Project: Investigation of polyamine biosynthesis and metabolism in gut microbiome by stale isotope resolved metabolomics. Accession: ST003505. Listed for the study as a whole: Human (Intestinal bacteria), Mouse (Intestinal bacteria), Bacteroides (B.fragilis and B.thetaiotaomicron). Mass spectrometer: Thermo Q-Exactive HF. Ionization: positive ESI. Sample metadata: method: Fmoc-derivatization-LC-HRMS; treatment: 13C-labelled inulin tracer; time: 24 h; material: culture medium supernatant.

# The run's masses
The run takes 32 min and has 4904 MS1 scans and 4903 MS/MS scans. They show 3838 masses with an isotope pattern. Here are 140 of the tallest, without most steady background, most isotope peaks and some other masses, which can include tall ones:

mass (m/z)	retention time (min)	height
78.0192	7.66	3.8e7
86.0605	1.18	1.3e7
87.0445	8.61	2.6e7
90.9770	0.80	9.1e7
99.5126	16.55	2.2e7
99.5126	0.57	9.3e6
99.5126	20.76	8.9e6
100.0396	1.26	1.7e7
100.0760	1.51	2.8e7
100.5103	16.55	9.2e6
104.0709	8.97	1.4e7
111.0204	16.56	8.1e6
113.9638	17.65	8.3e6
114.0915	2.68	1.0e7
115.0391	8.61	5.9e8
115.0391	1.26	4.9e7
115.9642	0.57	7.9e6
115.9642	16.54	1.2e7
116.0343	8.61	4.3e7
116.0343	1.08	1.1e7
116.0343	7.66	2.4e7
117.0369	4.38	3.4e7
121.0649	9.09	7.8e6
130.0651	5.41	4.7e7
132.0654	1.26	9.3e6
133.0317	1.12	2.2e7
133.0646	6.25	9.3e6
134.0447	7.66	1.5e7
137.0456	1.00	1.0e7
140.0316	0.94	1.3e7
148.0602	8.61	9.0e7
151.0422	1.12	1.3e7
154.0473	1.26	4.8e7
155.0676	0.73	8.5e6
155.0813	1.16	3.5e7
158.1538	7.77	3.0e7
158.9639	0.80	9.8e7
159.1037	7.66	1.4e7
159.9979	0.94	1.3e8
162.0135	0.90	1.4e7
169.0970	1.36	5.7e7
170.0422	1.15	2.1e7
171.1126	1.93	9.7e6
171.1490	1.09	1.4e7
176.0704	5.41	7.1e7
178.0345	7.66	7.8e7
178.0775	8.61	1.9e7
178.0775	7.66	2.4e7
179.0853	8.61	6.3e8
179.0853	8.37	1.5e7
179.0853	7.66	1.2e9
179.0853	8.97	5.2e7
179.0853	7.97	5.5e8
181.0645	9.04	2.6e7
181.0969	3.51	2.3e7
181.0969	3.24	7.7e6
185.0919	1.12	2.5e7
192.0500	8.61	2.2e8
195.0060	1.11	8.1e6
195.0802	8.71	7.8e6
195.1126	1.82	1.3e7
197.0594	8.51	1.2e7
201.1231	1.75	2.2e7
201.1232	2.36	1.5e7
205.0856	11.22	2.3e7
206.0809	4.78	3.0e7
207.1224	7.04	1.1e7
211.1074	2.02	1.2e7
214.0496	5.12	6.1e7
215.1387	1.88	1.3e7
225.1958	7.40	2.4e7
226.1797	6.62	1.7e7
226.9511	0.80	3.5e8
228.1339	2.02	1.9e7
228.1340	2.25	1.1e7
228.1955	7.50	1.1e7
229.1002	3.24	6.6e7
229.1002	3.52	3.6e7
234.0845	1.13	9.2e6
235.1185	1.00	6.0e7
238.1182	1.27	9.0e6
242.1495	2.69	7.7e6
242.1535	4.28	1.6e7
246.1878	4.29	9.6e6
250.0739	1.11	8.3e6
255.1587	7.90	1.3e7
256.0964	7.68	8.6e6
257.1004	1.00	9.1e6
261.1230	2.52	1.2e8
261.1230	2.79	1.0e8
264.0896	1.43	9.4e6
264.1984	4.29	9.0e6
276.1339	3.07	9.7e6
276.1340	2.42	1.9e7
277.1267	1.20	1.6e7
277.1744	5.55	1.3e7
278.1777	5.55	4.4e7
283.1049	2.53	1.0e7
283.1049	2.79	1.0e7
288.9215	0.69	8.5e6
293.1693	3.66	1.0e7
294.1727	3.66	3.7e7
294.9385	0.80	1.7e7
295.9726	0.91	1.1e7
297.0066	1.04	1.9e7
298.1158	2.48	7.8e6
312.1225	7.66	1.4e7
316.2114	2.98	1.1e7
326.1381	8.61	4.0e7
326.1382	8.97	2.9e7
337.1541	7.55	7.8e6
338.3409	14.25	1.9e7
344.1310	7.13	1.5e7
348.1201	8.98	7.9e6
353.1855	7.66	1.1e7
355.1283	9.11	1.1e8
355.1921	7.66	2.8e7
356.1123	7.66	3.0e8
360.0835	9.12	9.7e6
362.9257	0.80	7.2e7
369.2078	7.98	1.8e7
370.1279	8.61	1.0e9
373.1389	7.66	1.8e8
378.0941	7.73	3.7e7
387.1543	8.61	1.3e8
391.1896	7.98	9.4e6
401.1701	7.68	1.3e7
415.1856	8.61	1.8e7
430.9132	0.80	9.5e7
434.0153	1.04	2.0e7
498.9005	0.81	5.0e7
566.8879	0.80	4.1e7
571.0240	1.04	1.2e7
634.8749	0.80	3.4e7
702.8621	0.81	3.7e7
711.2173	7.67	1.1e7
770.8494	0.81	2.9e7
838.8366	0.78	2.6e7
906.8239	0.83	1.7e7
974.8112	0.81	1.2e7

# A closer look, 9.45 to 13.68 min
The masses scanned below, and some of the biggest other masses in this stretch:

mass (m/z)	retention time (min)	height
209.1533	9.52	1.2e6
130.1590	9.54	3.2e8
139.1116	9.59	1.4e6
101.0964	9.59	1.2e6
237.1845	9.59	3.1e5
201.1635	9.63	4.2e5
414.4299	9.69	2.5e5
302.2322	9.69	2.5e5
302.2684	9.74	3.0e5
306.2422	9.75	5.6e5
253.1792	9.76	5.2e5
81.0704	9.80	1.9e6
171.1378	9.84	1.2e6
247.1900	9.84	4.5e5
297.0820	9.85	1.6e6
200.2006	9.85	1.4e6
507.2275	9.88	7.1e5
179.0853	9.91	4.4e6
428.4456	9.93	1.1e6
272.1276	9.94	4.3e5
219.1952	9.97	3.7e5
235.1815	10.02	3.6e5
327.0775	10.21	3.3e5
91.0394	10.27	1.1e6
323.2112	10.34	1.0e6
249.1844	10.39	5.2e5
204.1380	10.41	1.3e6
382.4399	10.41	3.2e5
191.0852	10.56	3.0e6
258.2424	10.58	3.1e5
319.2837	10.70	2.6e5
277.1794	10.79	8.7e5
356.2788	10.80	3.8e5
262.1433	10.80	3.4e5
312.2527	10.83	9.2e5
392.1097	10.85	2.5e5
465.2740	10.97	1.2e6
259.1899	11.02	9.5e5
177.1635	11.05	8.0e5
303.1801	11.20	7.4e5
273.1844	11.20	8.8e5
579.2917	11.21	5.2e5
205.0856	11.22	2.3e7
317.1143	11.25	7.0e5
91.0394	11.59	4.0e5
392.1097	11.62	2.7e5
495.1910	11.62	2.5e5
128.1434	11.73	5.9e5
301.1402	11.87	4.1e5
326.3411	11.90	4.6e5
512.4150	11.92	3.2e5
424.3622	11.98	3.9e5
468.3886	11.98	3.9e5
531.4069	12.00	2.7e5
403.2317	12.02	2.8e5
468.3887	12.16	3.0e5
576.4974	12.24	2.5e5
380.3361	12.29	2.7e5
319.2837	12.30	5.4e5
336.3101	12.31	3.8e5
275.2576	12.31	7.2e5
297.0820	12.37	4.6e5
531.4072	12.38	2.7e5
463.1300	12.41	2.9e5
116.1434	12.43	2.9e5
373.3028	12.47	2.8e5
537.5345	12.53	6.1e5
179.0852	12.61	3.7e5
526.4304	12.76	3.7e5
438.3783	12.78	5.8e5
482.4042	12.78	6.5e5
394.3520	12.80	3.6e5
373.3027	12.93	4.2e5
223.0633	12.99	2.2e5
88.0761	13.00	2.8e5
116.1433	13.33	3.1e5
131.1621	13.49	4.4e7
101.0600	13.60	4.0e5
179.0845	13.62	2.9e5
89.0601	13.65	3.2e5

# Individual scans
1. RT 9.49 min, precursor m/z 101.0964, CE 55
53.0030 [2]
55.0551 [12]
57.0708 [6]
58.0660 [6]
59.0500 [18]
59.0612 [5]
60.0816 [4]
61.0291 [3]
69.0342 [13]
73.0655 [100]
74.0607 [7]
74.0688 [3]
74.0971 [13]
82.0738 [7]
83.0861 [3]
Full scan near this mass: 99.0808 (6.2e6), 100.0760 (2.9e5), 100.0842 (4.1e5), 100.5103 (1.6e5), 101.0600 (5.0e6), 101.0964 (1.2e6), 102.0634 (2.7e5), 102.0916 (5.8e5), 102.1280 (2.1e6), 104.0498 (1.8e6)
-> Ion formula probably C6H13O+. The spectrum may be mixed.
Peak formulas, by exact mass: 55.0551 C4H7+ (loss of C2H6O); 57.0708 C4H9+ (loss of C2H4O); 59.0500 C3H7O+ (loss of C3H6); 73.0655 C4H9O+ (loss of C2H4)
Ranked candidates for C6H12O [M+H]+: 2-ethyl-2-methylcyclopropan-1-ol, CCC1(C)CC1O: 9%; 2-Methylpentanal, CCCC(C)C=O: 8%; 2-Hexanone, CCCCC(C)=O: 7%; 1-ethoxy-2-methylcyclopropane, CCOC1CC1C: 5%; not listed: 71%

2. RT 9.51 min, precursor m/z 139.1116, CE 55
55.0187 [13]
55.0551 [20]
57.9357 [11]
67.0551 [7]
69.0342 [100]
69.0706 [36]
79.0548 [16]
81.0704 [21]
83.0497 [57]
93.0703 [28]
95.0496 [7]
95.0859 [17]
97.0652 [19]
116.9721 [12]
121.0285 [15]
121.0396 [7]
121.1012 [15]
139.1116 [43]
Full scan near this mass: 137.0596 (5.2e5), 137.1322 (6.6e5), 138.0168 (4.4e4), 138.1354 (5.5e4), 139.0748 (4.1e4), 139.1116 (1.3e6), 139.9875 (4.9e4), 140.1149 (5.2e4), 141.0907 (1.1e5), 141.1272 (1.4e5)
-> Ion C9H15O+, likely [M+H]+ of C9H14O; structure open.
Peak formulas, by exact mass: 55.0187 C3H3O+ (loss of C6H12); 55.0551 C4H7+ (loss of C5H8O); 67.0551 C5H7+ (loss of C4H8O); 69.0342 C4H5O+ (loss of C5H10); 69.0706 C5H9+ (loss of C4H6O); 79.0548 C6H7+ (loss of C3H8O); 81.0704 C6H9+ (loss of C3H6O); 83.0497 C5H7O+ (loss of C4H8); 93.0703 C7H9+ (loss of C2H6O); 95.0496 C6H7O+ (loss of C3H8); 95.0859 C7H11+ (loss of C2H4O); 97.0652 C6H9O+ (loss of C3H6); 121.1012 C9H13+ (loss of H2O); 139.1116 C9H15O+ (precursor)

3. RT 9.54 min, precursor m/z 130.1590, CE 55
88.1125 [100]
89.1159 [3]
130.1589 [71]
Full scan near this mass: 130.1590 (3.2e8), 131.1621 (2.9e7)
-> The ion is C8H20N+. Likely class: Organonitrogen compounds.
Peak formulas, by exact mass: 88.1125 C5H14N+ (loss of C3H6); 130.1589 C8H20N+ (precursor)

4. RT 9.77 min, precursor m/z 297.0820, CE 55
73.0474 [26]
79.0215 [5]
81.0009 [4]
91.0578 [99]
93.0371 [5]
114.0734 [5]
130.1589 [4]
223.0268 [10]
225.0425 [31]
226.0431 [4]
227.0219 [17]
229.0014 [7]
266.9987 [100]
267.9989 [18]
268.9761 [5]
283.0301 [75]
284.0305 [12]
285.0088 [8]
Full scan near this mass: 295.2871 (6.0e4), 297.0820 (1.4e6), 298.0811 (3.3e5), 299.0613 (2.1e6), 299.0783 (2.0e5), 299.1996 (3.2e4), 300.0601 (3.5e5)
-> Likely siloxane background ion.

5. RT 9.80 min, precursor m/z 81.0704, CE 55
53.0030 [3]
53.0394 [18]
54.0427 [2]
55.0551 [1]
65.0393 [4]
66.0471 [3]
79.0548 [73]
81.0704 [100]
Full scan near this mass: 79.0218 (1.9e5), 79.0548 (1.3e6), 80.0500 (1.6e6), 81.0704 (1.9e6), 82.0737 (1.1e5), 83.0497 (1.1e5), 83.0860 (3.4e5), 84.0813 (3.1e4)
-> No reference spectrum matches. No formula scored well. Mass differences fit C2H4 to 53.0394. Fragments with one fitting formula: 79.0548 C6H7+.

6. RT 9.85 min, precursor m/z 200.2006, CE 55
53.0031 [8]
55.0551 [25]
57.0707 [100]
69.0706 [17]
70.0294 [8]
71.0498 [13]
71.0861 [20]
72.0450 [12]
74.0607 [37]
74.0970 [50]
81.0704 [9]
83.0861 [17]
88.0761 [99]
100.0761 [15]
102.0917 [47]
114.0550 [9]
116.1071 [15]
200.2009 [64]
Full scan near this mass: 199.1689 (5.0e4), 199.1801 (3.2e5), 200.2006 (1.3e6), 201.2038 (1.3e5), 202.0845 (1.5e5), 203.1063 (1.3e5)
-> Likely Dodecanamide, CCCCCCCCCCCC(N)=O or a close isomer (C12H25NO, [M+H]+). Likely class: Fatty Acyls.
Peak formulas, by exact mass: 55.0551 C4H7+; 57.0707 C4H9+; 69.0706 C5H9+; 71.0498 C4H7O+; 71.0861 C5H11+; 72.0450 C3H6NO+; 74.0607 C3H8NO+; 74.0970 C4H12N+; 81.0704 C6H9+; 83.0861 C6H11+; 88.0761 C4H10NO+; 100.0761 C5H10NO+; 102.0917 C5H12NO+ (loss of C7H14); 116.1071 C6H14NO+ (loss of C6H12); 200.2009 C12H26NO+ (precursor)

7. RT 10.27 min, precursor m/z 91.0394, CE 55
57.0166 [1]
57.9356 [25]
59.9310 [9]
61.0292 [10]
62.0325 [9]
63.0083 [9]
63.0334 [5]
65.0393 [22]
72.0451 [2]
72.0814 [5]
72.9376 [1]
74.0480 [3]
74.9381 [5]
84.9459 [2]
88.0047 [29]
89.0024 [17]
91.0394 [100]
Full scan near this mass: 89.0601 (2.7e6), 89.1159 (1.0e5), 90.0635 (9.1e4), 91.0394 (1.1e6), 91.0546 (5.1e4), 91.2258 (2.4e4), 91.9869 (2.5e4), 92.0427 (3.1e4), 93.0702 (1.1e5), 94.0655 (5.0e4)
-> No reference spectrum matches. No formula scored well. Mass differences fit C2H4 to 63.0083, CH2O to 61.0292.

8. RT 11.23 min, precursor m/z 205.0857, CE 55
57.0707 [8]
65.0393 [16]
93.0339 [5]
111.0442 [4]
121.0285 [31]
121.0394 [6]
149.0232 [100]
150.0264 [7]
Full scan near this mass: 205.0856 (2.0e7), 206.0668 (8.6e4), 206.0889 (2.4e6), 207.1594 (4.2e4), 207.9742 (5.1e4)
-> Likely Monobutyl phthalate, CCCCOC(=O)c1ccccc1C(=O)O or a close isomer (C12H14O4, [M+H-H2O]+). Likely class: Benzene and substituted derivatives.
Peak formulas, by exact mass: 57.0707 C4H9+; 65.0393 C5H5+; 93.0339 C6H5O+; 111.0442 C6H7O2+ (loss of C6H6O); 121.0285 C7H5O2+ (loss of C5H8O); 149.0232 C8H5O3+ (loss of C4H8)
Ranked candidates for C12H14O4 [M+H-H2O]+: Monobutyl phthalate, CCCCOC(=O)c1ccccc1C(=O)O: 45%; not listed: 55%

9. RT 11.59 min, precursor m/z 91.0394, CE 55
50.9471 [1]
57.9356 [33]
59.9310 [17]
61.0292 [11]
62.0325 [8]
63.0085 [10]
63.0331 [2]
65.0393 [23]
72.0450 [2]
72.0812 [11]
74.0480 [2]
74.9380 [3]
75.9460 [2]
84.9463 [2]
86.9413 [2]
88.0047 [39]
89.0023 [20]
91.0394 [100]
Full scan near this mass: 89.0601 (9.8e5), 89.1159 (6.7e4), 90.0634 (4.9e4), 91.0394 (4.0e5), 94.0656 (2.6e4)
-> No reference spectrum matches. No formula scored well. Mass differences fit C2H4 to 63.0085, CH2O to 61.0292.

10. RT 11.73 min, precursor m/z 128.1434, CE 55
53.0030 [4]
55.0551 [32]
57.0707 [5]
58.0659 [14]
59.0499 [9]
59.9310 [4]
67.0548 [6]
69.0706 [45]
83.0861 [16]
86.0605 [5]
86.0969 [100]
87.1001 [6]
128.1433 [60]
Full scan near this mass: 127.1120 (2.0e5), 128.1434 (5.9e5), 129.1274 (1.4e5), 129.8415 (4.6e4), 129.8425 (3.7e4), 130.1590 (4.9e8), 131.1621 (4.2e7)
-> Ion C8H18N+, likely [M+H]+ of C8H17N; structure open.
Peak formulas, by exact mass: 55.0551 C4H7+ (loss of C4H11N); 57.0707 C4H9+ (loss of C4H9N); 58.0659 C3H8N+ (loss of C5H10); 67.0548 C5H7+; 69.0706 C5H9+ (loss of C3H9N); 83.0861 C6H11+ (loss of C2H7N); 86.0969 C5H12N+ (loss of C3H6); 128.1433 C8H18N+ (precursor)

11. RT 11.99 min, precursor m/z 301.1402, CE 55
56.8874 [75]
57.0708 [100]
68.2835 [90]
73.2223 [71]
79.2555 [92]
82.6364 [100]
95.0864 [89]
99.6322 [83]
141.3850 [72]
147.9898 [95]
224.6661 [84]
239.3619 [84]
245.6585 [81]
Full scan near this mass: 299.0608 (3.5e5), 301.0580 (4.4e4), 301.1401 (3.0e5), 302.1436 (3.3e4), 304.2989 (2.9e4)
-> Ion formula probably C16H22NaO4+. This scan alone may not settle the call. Some main peaks are unassigned, so the spectrum may be mixed.

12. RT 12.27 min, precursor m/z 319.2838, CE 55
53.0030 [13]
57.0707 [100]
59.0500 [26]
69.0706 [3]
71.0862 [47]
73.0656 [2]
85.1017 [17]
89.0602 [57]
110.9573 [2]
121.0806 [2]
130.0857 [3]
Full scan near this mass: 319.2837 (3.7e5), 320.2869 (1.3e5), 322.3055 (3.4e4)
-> Putatively Triethylene Glycol Monododecyl Ether (C18H38O4, [M+H]+): CCCCCCCCCCCCOCCOCCOCCO The spectrum does not place double bonds or branches.
Peak formulas, by exact mass: 57.0707 C4H9+; 59.0500 C3H7O+; 69.0706 C5H9+; 71.0862 C5H11+; 85.1017 C6H13+

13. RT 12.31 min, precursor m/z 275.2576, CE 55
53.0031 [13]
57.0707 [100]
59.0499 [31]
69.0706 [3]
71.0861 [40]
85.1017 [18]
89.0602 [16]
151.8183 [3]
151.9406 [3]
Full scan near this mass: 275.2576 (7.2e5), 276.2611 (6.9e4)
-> Ion C16H35O3+, likely [M+H]+ of C16H34O3; structure open. Likely class: Organooxygen compounds.
Peak formulas, by exact mass: 57.0707 C4H9+; 59.0499 C3H7O+; 71.0861 C5H11+; 85.1017 C6H13+
Ranked candidates for C16H34O3 [M+H]+: 2-(2-dodecoxyethoxy)ethanol, CCCCCCCCCCCCOCCOCCO: 43%; 1-(2-methoxyethoxymethoxy)dodecane, CCCCCCCCCCCCOCOCCOC: 5%; CCCCCCCCCCCCOCOCC(C)O (in silico): 4%; CCCCCCCCCCCCOCOCCCO (in silico): 4%; not listed: 44%

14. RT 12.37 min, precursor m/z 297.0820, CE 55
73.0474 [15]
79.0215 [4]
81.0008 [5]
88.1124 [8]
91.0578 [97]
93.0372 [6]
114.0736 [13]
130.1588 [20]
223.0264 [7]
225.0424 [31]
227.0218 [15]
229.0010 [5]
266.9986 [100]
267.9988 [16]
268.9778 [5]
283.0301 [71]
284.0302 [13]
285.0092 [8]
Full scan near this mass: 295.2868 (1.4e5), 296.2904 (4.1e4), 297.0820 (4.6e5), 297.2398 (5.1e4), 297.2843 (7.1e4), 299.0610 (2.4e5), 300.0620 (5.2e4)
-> Likely siloxane background ion.

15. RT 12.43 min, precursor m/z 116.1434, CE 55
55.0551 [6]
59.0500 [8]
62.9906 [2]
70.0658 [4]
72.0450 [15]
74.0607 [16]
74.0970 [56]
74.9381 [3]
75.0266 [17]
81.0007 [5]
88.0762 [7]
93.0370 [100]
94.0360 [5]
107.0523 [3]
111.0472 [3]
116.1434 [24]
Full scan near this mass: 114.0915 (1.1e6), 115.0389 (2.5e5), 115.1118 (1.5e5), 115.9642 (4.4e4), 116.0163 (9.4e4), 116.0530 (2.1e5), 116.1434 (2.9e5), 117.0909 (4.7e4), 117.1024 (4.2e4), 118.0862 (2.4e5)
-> Ion C7H18N+, likely [M+H]+ of C7H17N; structure open. Some main peaks are unassigned, so the spectrum may be mixed. The spectrum may be mixed.

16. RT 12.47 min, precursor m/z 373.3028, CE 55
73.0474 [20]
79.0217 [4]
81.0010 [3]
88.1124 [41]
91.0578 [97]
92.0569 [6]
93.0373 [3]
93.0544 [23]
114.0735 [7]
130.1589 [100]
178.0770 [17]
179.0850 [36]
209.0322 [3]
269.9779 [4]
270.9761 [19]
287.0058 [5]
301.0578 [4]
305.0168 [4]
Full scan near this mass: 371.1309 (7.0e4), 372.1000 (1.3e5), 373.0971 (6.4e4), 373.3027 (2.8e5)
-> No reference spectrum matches. No formula scored well. Fragments with one fitting formula: 130.1589 C8H20N+, 93.0544 C3H9O3+, 88.1124 C5H14N+.

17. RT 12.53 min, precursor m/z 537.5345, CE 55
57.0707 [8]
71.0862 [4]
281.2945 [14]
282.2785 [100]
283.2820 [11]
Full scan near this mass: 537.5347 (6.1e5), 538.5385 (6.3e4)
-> [M+H]+ of C34H68N2O2; a weak lead is N-[2-(hexadecanoylamino)ethyl]hexadecanamide, CCCCCCCCCCCCCCCC(=O)NCCNC(=O)CCCCCCCCCCCCCCC or something close to it.
Peak formulas, by exact mass: 57.0707 C4H9+; 71.0862 C5H11+; 281.2945 C18H37N2+; 282.2785 C18H36NO+

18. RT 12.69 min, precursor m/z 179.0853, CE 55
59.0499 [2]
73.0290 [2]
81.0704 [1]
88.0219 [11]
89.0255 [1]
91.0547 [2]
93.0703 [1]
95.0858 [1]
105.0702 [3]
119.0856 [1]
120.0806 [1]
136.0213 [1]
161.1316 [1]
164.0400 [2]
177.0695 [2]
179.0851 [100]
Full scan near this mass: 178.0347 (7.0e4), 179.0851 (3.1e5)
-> Ion formula probably C14H11+.

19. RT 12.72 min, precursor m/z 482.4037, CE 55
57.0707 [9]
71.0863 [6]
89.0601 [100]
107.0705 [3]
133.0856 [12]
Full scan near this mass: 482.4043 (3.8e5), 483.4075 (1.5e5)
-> Ion C25H56NO7+, likely [M+NH4]+ of C25H52O7; structure open. Likely class: Organooxygen compounds.
Peak formulas, by exact mass: 57.0707 C4H9+; 71.0863 C5H11+
Ranked candidates for C25H52O7 [M+NH4]+: CCCCCCCCCCCCCOCCOCCOCCOCCOCCOCCO: 51%; CC(C)CCCCCCCCCCOCCOCCOCCOCCOCCOCCO: 4%; not listed: 45%

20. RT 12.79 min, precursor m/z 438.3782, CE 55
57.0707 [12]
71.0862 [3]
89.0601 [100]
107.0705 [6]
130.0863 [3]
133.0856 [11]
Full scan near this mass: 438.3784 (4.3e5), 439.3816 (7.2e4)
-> Ion C23H52NO6+, likely [M+NH4]+ of C23H48O6; structure open. Likely class: Organooxygen compounds.
Peak formulas, by exact mass: 57.0707 C4H9+; 107.0705 C4H11O3+
Ranked candidates for C23H48O6 [M+NH4]+: 2-[2-[2-[2-(2-tridecoxyethoxy)ethoxy]ethoxy]ethoxy]ethanol, CCCCCCCCCCCCCOCCOCCOCCOCCOCCO: 28%; not listed: 72%

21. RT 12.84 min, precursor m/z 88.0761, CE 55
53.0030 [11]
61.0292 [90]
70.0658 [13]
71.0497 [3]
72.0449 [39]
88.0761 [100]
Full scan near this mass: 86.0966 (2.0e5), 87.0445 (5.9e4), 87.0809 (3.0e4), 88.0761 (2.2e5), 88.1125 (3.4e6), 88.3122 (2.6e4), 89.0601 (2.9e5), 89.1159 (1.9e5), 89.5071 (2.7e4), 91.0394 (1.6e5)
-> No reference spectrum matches. No formula scored well. Fragments with one fitting formula: 72.0449 C3H6NO+. The spectrum may be mixed.

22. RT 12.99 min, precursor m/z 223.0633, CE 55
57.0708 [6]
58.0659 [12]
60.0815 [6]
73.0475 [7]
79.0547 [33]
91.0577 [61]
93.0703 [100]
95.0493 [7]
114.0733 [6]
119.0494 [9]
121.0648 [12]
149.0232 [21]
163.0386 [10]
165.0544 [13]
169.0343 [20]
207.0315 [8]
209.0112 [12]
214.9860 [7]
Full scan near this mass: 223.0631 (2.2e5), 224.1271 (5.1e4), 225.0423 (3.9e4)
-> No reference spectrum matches. No formula scored well. Fragments with one fitting formula: 121.0648 C8H9O+, 95.0493 C6H7O+, 93.0703 C7H9+, 79.0547 C6H7+.

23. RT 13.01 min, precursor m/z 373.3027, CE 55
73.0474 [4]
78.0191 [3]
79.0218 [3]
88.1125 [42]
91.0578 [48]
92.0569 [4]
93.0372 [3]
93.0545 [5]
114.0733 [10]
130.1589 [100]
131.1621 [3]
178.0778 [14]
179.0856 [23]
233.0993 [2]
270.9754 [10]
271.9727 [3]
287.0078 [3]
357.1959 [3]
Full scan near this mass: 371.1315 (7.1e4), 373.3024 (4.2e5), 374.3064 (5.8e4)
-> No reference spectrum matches. No formula scored well. Fragments with one fitting formula: 130.1589 C8H20N+, 88.1125 C5H14N+.

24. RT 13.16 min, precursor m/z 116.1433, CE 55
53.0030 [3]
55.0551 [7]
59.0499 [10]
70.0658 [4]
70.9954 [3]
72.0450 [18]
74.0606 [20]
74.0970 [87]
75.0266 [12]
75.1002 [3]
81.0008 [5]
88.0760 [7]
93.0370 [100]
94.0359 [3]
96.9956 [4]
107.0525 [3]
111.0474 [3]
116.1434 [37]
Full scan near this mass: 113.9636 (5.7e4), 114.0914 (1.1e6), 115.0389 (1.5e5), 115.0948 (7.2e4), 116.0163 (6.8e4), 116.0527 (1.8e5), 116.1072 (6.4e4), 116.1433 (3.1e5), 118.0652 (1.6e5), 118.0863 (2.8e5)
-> Ion C7H18N+, likely [M+H]+ of C7H17N; structure open. The spectrum may be mixed.

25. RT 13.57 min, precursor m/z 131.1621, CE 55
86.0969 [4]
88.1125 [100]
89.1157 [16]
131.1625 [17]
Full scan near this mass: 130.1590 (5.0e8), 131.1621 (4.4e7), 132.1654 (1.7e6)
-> The ion is C8H20N+. Likely class: Organonitrogen compounds. The selected precursor is its M+1 isotope peak.

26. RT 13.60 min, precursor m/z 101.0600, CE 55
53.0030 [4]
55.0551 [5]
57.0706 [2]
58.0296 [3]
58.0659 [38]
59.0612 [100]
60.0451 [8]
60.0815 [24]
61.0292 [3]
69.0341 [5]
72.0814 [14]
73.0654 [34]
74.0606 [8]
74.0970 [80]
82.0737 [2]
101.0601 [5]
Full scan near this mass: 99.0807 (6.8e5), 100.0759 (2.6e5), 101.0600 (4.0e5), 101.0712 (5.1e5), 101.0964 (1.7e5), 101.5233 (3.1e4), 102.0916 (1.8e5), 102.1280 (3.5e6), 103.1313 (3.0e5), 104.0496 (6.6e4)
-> Ion formula probably C5H9O2+. Some main peaks are unassigned, so the spectrum may be mixed. The spectrum may be mixed.

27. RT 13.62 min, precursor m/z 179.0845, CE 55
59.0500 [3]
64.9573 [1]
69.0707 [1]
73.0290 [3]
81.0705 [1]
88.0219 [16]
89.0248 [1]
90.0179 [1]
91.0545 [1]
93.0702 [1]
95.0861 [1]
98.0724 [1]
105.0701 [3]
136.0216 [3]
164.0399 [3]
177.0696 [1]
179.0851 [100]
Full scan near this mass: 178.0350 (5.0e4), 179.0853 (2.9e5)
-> Ion formula probably C14H11+.

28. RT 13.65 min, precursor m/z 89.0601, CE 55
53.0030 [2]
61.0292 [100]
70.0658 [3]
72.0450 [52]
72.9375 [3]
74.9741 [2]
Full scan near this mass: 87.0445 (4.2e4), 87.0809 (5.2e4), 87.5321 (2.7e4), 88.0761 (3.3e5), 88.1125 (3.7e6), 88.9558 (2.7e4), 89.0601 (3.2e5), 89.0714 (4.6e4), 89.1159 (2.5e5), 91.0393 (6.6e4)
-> Ion C4H9O2+, likely [M+H]+ of C4H8O2; structure open.
Peak formulas, by exact mass: 61.0292 C2H5O2+ (loss of C2H4)
Ranked candidates for C4H8O2 [M+H]+: Ethyl acetate, CCOC(C)=O: 36%; 4-Hydroxy-2-butanone, CC(=O)CCO: 6%; Acetoin, CC(=O)C(C)O: 4%; not listed: 54%

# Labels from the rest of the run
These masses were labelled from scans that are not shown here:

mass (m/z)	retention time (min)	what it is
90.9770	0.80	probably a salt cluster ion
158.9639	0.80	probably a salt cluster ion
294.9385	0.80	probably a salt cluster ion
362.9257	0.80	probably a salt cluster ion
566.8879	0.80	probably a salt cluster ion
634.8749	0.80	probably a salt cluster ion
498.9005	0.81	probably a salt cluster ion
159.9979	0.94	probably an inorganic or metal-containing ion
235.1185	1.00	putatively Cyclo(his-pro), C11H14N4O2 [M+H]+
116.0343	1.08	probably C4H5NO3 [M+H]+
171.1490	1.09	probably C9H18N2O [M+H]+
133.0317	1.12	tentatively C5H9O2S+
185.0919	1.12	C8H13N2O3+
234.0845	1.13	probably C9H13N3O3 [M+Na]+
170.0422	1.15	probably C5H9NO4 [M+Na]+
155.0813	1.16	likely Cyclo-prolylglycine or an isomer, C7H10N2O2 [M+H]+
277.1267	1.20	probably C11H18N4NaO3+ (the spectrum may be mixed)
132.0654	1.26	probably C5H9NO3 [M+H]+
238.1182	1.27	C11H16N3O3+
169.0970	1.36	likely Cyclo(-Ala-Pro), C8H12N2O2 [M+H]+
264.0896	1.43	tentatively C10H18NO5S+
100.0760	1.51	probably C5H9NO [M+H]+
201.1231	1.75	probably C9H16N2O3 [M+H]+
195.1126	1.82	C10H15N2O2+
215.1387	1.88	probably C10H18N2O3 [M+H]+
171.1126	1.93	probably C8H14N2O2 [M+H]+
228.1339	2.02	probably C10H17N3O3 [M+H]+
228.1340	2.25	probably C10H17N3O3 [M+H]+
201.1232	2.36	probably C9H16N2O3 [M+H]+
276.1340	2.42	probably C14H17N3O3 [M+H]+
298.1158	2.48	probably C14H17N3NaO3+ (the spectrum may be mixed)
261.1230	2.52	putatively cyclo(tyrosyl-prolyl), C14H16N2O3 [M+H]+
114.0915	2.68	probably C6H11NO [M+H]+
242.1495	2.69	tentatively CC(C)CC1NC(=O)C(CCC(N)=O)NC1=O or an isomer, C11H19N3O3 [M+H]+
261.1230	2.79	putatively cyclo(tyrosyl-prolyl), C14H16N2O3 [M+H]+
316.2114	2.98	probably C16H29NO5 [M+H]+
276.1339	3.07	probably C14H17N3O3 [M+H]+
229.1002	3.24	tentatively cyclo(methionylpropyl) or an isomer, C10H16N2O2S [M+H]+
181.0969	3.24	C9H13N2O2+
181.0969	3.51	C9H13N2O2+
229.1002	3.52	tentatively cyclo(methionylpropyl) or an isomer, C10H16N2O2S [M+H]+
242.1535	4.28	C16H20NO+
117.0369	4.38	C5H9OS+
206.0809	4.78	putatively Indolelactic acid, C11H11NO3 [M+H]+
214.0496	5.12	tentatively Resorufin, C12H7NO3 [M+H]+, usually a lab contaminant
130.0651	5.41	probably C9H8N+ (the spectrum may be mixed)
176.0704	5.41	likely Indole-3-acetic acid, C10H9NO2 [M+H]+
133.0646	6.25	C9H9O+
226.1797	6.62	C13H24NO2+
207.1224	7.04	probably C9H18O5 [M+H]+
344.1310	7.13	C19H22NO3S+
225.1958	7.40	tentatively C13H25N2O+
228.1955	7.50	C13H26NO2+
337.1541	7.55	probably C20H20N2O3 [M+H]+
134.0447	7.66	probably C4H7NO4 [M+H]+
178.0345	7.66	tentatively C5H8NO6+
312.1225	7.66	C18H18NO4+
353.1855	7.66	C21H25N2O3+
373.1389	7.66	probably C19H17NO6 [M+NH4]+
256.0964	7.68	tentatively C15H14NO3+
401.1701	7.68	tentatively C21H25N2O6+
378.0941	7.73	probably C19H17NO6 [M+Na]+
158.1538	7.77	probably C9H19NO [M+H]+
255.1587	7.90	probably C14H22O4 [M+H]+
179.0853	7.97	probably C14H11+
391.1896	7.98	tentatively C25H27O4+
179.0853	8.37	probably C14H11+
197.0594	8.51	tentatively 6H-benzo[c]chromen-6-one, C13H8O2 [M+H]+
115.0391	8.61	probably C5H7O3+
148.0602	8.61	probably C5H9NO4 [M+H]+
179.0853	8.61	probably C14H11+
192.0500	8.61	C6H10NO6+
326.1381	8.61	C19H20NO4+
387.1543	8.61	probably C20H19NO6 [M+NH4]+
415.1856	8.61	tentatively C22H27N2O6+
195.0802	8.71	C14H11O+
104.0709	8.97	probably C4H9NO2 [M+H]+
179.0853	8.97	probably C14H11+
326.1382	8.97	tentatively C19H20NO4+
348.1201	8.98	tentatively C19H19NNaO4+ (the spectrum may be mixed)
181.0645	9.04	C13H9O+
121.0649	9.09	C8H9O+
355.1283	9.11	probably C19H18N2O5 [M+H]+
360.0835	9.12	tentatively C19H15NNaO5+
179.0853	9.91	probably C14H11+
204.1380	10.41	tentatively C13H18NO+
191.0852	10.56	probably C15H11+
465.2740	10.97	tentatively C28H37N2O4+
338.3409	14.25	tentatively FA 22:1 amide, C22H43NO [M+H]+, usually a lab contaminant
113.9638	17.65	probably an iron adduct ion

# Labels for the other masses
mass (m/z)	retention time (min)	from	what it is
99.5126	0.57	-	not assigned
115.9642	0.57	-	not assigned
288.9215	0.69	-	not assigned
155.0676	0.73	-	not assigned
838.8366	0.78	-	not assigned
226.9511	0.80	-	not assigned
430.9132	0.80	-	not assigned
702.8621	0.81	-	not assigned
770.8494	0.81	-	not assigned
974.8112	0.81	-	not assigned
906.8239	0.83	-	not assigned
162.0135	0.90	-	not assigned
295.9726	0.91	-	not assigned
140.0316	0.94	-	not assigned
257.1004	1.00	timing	probably [M+Na]+ of the molecule that gives 235.1185 (putatively Cyclo(his-pro))
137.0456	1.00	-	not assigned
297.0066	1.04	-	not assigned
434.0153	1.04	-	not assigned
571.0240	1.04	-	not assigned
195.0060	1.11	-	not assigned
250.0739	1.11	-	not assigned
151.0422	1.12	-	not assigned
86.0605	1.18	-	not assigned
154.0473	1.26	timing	probably [M+Na]+ of the molecule that gives 132.0654 (C5H9NO3)
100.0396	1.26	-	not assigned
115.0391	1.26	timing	probably [M+H-NH3]+ of the molecule that gives 132.0654 (C5H9NO3)
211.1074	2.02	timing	probably [M+H-NH3]+ of the molecule that gives 228.1339 (C10H17N3O3)
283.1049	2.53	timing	probably [M+Na]+ of the molecule that gives 261.1230 (putatively cyclo(tyrosyl-prolyl))
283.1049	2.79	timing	probably [M+Na]+ of the molecule that gives 261.1230 (putatively cyclo(tyrosyl-prolyl))
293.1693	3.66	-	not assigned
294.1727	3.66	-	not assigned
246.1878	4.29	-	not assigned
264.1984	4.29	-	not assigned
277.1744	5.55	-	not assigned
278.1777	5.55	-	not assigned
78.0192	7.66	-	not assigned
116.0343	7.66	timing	probably [M+H-H2O]+ of the molecule that gives 134.0447 (C4H7NO4)
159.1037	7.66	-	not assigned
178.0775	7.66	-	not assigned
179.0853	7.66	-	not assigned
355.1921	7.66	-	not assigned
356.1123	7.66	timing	probably [M+H]+ of the molecule that gives 373.1389 (C19H17NO6)
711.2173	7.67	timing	probably [2M+H]+ of the molecule that gives 373.1389 (C19H17NO6)
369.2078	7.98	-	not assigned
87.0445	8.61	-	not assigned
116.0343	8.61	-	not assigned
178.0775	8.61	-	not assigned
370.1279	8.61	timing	probably [M+H]+ of the molecule that gives 387.1543 (C20H19NO6)
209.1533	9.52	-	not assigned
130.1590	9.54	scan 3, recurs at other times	C8H20N+ (perhaps background, or a peak's tail)
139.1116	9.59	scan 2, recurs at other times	probably C9H14O [M+H]+ (perhaps background, or a peak's tail)
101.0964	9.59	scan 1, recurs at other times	tentatively C6H13O+ (the spectrum may be mixed) (perhaps background, or a peak's tail)
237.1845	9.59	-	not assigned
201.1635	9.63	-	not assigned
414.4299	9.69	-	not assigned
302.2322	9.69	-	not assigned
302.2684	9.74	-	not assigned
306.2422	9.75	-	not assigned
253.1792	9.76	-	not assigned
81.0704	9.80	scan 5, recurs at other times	not assigned (perhaps background, or a peak's tail)
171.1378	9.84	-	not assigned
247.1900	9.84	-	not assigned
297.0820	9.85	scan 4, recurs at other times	probably a siloxane background ion (perhaps background, or a peak's tail)
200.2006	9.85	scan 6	likely Dodecanamide or an isomer, C12H25NO [M+H]+, usually a lab contaminant
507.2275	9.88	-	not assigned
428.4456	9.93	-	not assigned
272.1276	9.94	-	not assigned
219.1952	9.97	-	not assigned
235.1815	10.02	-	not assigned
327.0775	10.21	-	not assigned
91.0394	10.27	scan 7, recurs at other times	not assigned (perhaps background, or a peak's tail)
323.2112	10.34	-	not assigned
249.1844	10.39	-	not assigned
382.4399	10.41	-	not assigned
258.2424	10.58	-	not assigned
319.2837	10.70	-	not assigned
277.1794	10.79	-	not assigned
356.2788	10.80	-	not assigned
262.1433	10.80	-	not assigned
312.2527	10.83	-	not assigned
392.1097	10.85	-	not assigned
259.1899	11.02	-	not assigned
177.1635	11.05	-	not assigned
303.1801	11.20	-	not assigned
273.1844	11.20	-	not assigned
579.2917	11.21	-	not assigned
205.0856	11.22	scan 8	likely Monobutyl phthalate or an isomer, C12H14O4 [M+H-H2O]+, usually a lab contaminant
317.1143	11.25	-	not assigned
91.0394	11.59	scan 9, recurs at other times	not assigned (perhaps background, or a peak's tail)
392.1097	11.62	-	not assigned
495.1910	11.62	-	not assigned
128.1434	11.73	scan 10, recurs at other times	probably C8H17N [M+H]+ (perhaps background, or a peak's tail)
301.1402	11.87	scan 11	tentatively C16H22NaO4+ (the spectrum may be mixed)
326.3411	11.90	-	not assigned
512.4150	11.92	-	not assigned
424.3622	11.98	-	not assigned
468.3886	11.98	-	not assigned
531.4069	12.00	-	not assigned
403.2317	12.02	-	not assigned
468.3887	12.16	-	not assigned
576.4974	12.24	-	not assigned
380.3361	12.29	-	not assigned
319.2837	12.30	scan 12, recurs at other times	putatively Triethylene Glycol Monododecyl Ether or an isomer, C18H38O4 [M+H]+, usually a lab contaminant (perhaps background, or a peak's tail)
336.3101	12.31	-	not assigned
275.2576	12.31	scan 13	probably C16H34O3 [M+H]+
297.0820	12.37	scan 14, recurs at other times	probably a siloxane background ion (perhaps background, or a peak's tail)
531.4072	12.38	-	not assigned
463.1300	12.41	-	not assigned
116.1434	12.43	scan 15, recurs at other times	probably C7H17N [M+H]+ (the spectrum may be mixed) (perhaps background, or a peak's tail)
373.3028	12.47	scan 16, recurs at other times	not assigned (perhaps background, or a peak's tail)
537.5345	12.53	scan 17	tentatively N-[2-(hexadecanoylamino)ethyl]hexadecanamide or an isomer, C34H68N2O2 [M+H]+, usually a lab contaminant
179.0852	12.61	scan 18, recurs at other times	tentatively C14H11+ (perhaps background, or a peak's tail)
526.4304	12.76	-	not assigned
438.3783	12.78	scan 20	probably C23H48O6 [M+NH4]+
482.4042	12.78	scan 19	probably C25H52O7 [M+NH4]+
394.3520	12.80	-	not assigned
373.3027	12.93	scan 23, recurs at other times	not assigned (perhaps background, or a peak's tail)
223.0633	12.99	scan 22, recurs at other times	not assigned (perhaps background, or a peak's tail)
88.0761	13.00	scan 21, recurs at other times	not assigned (perhaps background, or a peak's tail)
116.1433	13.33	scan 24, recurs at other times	probably C7H17N [M+H]+ (the spectrum may be mixed) (perhaps background, or a peak's tail)
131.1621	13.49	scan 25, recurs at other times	perhaps an isotope peak of C8H20N+ (perhaps background, or a peak's tail)
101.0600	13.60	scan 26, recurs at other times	tentatively C5H9O2+ (the spectrum may be mixed) (perhaps background, or a peak's tail)
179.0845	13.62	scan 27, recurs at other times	tentatively C14H11+ (perhaps background, or a peak's tail)
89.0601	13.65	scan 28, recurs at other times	probably C4H8O2 [M+H]+ (perhaps background, or a peak's tail)
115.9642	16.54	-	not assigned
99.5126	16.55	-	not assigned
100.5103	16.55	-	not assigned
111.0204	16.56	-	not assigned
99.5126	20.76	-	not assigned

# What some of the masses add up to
- At 1.00 min, 2 masses probably come from one molecule, putatively Cyclo(his-pro) (C11H14N4O2): 235.1185 [M+H]+ and 257.1004 [M+Na]+.
- At 1.26 min, 3 masses probably come from one molecule, C5H9NO3: 132.0654 [M+H]+, 154.0473 [M+Na]+ and 115.0391 [M+H-NH3]+.
- At 2.02 min, 2 masses probably come from one molecule, C10H17N3O3: 228.1339 [M+H]+ and 211.1074 [M+H-NH3]+.
- At 2.52 min, 2 masses probably come from one molecule, putatively cyclo(tyrosyl-prolyl) (C14H16N2O3): 261.1230 [M+H]+ and 283.1049 [M+Na]+.
- At 2.79 min, 2 masses probably come from one molecule, putatively cyclo(tyrosyl-prolyl) (C14H16N2O3): 261.1230 [M+H]+ and 283.1049 [M+Na]+.
- At 7.66 min, 3 masses probably come from one molecule, C19H17NO6: 373.1389 [M+NH4]+, 356.1123 [M+H]+ and 711.2173 [2M+H]+.
- At 7.66 min, 2 masses probably come from one molecule, C4H7NO4: 134.0447 [M+H]+ and 116.0343 [M+H-H2O]+.
- At 8.61 min, 2 masses probably come from one molecule, C20H19NO6: 387.1543 [M+NH4]+ and 370.1279 [M+H]+.